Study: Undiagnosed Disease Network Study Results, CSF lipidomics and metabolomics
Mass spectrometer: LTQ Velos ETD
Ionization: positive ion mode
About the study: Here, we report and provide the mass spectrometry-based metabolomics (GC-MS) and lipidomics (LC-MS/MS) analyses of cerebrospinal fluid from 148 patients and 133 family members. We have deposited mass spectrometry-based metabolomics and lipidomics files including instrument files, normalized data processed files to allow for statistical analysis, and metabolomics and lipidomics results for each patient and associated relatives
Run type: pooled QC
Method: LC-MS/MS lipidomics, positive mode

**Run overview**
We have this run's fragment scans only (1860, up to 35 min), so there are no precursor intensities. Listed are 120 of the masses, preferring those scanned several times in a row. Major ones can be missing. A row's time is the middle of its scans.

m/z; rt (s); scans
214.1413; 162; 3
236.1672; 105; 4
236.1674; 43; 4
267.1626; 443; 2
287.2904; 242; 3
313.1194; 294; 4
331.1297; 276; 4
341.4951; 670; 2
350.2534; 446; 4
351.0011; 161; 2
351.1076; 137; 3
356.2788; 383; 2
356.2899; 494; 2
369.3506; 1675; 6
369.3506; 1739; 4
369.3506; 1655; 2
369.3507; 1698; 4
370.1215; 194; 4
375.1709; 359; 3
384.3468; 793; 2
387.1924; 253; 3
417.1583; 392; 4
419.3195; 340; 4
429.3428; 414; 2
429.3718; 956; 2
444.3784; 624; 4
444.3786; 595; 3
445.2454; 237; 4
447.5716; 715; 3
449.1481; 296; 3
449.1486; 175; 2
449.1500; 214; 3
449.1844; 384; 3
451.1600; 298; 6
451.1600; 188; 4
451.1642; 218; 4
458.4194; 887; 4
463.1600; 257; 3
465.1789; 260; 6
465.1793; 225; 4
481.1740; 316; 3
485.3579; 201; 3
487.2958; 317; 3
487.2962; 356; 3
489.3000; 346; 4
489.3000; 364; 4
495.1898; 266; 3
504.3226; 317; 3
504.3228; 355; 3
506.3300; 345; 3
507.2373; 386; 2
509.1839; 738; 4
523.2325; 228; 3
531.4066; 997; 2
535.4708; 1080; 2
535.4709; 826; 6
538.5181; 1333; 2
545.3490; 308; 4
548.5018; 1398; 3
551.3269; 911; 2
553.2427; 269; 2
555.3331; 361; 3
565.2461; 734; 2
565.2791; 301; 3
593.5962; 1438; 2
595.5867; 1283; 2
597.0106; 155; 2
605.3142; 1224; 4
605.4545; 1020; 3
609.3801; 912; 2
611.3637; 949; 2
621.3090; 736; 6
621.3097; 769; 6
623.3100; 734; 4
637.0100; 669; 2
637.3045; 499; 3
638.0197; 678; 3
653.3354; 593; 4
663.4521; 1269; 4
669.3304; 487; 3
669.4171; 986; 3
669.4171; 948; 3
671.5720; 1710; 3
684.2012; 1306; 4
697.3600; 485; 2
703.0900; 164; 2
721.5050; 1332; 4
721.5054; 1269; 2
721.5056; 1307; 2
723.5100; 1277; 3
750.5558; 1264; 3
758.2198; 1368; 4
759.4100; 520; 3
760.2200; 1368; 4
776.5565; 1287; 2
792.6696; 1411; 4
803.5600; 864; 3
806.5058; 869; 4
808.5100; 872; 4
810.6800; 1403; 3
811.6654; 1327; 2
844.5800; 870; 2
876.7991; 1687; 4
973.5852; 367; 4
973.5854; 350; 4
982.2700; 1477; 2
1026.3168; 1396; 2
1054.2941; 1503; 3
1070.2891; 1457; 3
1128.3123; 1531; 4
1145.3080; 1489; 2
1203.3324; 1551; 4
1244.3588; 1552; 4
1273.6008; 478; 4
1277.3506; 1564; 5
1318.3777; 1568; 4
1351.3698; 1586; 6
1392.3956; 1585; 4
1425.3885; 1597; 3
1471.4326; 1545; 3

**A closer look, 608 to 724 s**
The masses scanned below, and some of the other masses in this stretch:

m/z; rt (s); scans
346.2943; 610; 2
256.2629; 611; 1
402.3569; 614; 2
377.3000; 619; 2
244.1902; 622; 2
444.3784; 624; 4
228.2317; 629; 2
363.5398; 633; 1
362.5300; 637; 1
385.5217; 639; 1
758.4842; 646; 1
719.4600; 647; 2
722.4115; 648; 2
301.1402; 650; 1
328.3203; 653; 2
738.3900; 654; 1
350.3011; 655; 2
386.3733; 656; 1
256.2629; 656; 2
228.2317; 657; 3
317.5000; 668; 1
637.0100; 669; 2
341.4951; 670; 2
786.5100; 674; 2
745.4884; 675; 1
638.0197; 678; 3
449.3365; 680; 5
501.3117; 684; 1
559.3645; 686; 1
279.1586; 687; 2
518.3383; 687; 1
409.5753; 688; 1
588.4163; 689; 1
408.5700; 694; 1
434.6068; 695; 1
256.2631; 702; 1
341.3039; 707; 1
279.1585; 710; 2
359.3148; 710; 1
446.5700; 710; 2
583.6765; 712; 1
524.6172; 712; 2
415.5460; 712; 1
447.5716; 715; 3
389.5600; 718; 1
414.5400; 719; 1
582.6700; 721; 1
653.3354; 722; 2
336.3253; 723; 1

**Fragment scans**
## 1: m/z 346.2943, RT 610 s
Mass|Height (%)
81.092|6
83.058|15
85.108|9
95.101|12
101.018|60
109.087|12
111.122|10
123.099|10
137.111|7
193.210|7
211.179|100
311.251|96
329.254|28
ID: Best ion formula, uncertain: C19H40NO4+. This scan alone may not settle the call. Much of the strong signal is not assigned to this ion.

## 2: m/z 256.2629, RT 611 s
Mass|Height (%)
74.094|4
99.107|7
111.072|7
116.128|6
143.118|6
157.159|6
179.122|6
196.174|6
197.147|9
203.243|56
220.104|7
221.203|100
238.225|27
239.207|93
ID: Best ion formula, uncertain: C16H34NO+. This scan alone may not settle the call.

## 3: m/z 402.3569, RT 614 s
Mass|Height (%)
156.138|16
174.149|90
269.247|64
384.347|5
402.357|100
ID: Ion C23H48NO4+, likely [M+H]+ of C23H47NO4; structure open.
Peak formulas, by exact mass:
m/z 402.357 C23H48NO4+ precursor
m/z 384.347 C23H46NO3+ loss of H2O
m/z 269.247 C17H33O2+ loss of C6H15NO2
m/z 174.149 C9H20NO2+
m/z 156.138 C9H18NO+

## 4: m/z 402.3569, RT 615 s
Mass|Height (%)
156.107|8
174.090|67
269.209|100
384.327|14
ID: Composition C23H48NO4+; not identified further. This scan alone may not settle the call.

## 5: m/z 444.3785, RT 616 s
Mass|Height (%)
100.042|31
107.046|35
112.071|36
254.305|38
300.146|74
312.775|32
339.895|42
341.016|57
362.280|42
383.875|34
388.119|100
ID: Likely siloxane background ion. This scan alone may not settle the call.

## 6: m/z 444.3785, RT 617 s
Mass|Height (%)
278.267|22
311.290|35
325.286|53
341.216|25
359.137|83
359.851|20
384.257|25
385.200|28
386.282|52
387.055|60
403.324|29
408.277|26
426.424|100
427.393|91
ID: Likely siloxane background ion. This scan alone may not settle the call.

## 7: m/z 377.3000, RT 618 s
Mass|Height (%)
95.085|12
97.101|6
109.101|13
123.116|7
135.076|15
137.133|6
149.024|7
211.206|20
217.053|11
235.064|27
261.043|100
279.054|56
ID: Low-mass fragments fit 123.116 C9H15+, 109.101 C8H13+, 97.101 C7H13+, 95.085 C7H11+. No formula scored well. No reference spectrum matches.

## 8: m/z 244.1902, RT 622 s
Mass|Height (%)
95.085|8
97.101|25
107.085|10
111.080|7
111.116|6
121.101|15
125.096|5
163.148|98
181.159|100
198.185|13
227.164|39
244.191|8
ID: Composition C13H26NO3+; not identified further.
Peak formulas, by exact mass:
m/z 244.191 C13H26NO3+ precursor
m/z 227.164 C13H23O3+ loss of NH3
m/z 198.185 C12H24NO+ loss of CH2O2
m/z 181.159 C12H21O+ loss of CH5NO2
m/z 163.148 C12H19+
m/z 125.096 C8H13O+ loss of C5H13NO2
m/z 121.101 C9H13+
m/z 111.116 C8H15+ loss of C5H11NO3
m/z 111.080 C7H11O+ loss of C6H15NO2
m/z 107.085 C8H11+
m/z 97.101 C7H13+ loss of C6H13NO3
m/z 95.085 C7H11+ loss of C6H15NO3

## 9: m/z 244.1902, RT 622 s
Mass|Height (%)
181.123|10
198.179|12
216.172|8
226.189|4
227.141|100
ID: Composition C13H26NO3+; not identified further. This scan alone may not settle the call. Much of the strong signal is not assigned to this ion.

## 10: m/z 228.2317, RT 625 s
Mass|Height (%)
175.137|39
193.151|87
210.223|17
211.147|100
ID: Best ion formula, uncertain: C14H30NO+. This scan alone may not settle the call. Much of the strong signal is not assigned to this ion.

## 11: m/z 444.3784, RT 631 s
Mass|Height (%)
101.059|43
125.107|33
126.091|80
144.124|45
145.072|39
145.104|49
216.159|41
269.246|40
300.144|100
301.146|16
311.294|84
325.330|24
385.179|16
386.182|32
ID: Likely siloxane background ion. This scan alone may not settle the call.

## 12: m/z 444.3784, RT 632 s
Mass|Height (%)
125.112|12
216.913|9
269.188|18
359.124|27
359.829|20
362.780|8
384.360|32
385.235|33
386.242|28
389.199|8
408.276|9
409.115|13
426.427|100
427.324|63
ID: Likely siloxane background ion. This scan alone may not settle the call.

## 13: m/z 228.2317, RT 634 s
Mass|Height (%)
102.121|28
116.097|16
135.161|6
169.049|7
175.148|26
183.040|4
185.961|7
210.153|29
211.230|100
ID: Best ion formula, uncertain: C14H30NO+. Likely class: Organonitrogen compounds.

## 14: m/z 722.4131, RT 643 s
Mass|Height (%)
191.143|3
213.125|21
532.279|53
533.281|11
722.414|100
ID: Tentatively Antioxidant TH-1790, Cc1cc(C(C)(C)C)c(O)c(C)c1Cn1c(=O)n(Cc2c(C)cc(C(C)(C)C)c(O)c2C)c(=O)n(Cc2c(C)cc(C(C)(C)C)c(O)c2C)c1=O (C42H57N3O6, [M+Na]+).
Peak formulas, by exact mass:
m/z 722.414 C42H57N3NaO6+ precursor
m/z 213.125 C13H18NaO+
m/z 191.143 C13H19O+
Candidates for C42H57N3O6 [M+Na]+, with the chance of each:
Antioxidant TH-1790, Cc1cc(C(C)(C)C)c(O)c(C)c1Cn1c(=O)n(Cc2c(C)cc(C(C)(C)C)c(O)c2C)c(=O)n(Cc2c(C)cc(C(C)(C)C)c(O)c2C)c1=O: 0.56
CCc1cc(Cn2c(=O)n(Cc3cc(CC)c(O)c(C(C)(C)C)c3)c(=O)n(Cc3cc(CC)c(O)c(C(C)(C)C)c3)c2=O)cc(C(C)(C)C)c1O: 0.04
CC(C)c1cc(Cn2c(=O)n(Cc3cc(C(C)C)c(O)c(C(C)C)c3)c(=O)n(Cc3cc(C(C)C)c(O)c(C(C)C)c3)c2=O)cc(C(C)C)c1O: 0.04
none of these: 0.36

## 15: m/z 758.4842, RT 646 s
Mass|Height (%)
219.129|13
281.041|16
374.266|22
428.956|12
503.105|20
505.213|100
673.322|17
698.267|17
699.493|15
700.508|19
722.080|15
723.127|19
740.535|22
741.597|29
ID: Best ion formula, uncertain: C44H64N5O6+. This ion alone may not settle the call.

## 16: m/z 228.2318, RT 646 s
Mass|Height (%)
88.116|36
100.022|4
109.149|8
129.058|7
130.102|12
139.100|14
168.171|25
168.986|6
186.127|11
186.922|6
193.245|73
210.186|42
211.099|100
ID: Best ion formula, uncertain: C14H30NO+. This scan alone may not settle the call. Much of the strong signal is not assigned to this ion.

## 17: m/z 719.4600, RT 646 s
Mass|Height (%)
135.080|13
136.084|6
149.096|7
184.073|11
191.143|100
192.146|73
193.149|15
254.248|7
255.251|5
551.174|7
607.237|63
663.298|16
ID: Low-mass fragments fit 149.096 C10H13O+, 135.080 C9H11O+. No formula scored well. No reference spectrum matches.

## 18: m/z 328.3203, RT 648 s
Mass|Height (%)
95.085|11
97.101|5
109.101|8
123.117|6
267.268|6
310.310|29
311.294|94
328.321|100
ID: Likely NAE 18:0, CCCCCCCCCCCCCCCCCC(=O)NCCO or a close isomer (C20H41NO2, [M+H]+). Likely class: Organonitrogen compounds.
Peak formulas, by exact mass:
m/z 328.321 C20H42NO2+ precursor
m/z 311.294 C20H39O2+ loss of NH3
m/z 310.310 C20H40NO+ loss of H2O
m/z 267.268 C18H35O+ loss of C2H7NO
m/z 123.117 C9H15+
m/z 109.101 C8H13+
m/z 97.101 C7H13+
m/z 95.085 C7H11+

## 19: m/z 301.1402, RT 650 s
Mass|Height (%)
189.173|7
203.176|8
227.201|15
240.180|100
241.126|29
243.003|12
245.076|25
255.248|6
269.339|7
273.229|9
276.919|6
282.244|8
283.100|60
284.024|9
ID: Composition C16H22NaO4+; not identified further. This ion alone may not settle the call.

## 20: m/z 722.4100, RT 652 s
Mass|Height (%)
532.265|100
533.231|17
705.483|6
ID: Best ion formula, uncertain: C42H57N3NaO6+. This scan alone may not settle the call.

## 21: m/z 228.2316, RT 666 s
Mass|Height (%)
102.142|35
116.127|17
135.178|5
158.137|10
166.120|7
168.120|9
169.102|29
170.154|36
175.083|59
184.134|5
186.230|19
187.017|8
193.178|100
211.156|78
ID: Best ion formula, uncertain: C14H30NO+. Much of the strong signal is not assigned to this ion.

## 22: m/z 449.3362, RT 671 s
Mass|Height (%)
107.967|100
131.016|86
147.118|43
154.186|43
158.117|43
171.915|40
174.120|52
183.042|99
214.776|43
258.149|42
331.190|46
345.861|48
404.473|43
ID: Best ion formula, uncertain: C26H45N2O4+. This scan alone may not settle the call.

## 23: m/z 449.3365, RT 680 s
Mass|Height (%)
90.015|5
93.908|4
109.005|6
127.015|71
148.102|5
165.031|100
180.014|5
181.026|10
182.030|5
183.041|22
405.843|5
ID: Best ion formula, uncertain: C26H45N2O4+. This scan alone may not settle the call.

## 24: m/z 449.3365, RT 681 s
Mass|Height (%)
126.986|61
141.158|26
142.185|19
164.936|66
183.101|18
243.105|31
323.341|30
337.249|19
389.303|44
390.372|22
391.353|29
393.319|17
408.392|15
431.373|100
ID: Best ion formula, uncertain: C26H45N2O4+. This scan alone may not settle the call.

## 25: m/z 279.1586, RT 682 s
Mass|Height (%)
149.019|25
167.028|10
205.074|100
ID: Best ion formula, uncertain: C16H23O4+. Much of the strong signal is not assigned to this ion.

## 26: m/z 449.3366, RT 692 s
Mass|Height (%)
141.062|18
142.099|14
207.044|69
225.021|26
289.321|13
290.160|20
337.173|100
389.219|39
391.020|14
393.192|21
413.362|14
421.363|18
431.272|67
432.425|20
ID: Best ion formula, uncertain: C26H45N2O4+. This scan alone may not settle the call. Much of the strong signal is not assigned to this ion.

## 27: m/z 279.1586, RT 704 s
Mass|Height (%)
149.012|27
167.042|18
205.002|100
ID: Composition C16H23O4+; not identified further. This scan alone may not settle the call. Much of the strong signal is not assigned to this ion.

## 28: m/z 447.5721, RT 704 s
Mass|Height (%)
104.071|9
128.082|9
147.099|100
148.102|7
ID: Low-mass fragments fit 128.082 C5H10N3O+, 104.071 C4H10NO2+. No formula scored well. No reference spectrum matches.

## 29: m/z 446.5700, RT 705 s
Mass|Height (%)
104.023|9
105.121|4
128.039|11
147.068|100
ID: Likely siloxane background ion. This scan alone may not settle the call.

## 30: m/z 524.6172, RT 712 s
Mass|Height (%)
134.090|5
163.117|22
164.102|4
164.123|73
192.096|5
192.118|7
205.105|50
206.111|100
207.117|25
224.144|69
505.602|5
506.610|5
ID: Likely inorganic or metal-containing ion. This scan alone may not settle the call.

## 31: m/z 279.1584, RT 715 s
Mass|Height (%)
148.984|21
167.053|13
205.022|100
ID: Best ion formula, uncertain: C16H23O4+. Much of the strong signal is not assigned to this ion.

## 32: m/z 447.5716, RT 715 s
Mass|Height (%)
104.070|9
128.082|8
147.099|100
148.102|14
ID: Low-mass fragments fit 128.082 C5H10N3O+, 104.070 C4H10NO2+. No formula scored well. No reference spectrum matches.

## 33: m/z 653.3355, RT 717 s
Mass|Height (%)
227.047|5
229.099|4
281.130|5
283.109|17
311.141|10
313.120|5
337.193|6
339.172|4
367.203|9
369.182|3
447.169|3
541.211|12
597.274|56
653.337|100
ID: Precursor loses C4H8 to 597.274. Ranked ion formulas (unconfirmed): C34H55O8P2+, score 0.78. The first would be C34H54O8P2 as [M+H]+. If C34H55O8P2+: fragments: 597.274 C30H47O8P2+, 541.211 C26H39O8P2+, 447.169 C20H33O7P2+, 369.182 C19H30O5P+, 367.203 C20H32O4P+, 339.172 C18H28O4P+, 337.193 C19H30O3P+, 313.120 C15H22O5P+, 311.141 C16H24O4P+, 283.109 C14H20O4P+, 281.130 C15H22O3P+, 229.099 C11H18O3P+, 227.047 C10H12O4P+. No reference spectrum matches.

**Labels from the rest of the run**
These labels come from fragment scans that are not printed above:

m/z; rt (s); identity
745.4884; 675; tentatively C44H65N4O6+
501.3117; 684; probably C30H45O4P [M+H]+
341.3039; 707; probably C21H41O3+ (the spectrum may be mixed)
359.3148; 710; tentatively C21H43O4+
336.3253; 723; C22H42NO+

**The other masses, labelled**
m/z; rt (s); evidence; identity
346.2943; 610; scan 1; tentatively C19H40NO4+ (the spectrum may be mixed)
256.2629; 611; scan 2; tentatively C16H34NO+
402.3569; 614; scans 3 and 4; probably C23H47NO4 [M+H]+
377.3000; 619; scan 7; unlabelled
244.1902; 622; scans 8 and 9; C13H26NO3+
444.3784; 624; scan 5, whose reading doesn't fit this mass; unlabelled
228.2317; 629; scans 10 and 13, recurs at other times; tentatively C14H30NO+ (the spectrum may be mixed) (perhaps background, or a peak's tail)
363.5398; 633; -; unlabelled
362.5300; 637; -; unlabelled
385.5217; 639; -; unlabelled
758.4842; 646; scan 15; tentatively C44H64N5O6+
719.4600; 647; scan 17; unlabelled
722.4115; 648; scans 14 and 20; tentatively Antioxidant TH-1790, C42H57N3O6 [M+Na]+, usually a lab contaminant
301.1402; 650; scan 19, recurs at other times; probably C16H22NaO4+ (perhaps background, or a peak's tail)
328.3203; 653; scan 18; likely NAE 18:0 or an isomer, C20H41NO2 [M+H]+
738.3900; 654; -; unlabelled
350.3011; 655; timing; probably [M+Na]+ of the molecule that gives 328.3203 (likely NAE 18:0 or an isomer)
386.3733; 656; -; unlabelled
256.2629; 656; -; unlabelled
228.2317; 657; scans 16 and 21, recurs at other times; tentatively C14H30NO+ (the spectrum may be mixed) (perhaps background, or a peak's tail)
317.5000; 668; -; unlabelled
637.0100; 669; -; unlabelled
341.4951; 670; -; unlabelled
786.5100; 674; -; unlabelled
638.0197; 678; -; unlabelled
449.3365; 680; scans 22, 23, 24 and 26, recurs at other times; tentatively C26H45N2O4+ (perhaps background, or a peak's tail)
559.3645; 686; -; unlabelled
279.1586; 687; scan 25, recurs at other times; tentatively C16H23O4+ (the spectrum may be mixed) (perhaps background, or a peak's tail)
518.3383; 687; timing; probably [M+NH4]+ of the molecule that gives 501.3117 (C30H45O4P)
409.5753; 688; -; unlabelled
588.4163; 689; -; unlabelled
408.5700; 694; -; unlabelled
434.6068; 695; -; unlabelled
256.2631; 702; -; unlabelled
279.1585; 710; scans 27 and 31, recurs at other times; probably C16H23O4+ (the spectrum may be mixed) (perhaps background, or a peak's tail)
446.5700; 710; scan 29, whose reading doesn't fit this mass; unlabelled
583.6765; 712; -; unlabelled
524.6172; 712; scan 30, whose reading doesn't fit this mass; unlabelled
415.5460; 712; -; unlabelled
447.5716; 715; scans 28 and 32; unlabelled
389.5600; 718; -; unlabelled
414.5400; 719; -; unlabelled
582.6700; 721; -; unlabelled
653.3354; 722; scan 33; unlabelled

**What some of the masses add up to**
- At 653 s, 2 masses probably come from one molecule, likely NAE 18:0 or an isomer (C20H41NO2): 328.3203 [M+H]+ and 350.3011 [M+Na]+.
- At 684 s, 2 masses probably come from one molecule, C30H45O4P: 501.3117 [M+H]+ and 518.3383 [M+NH4]+.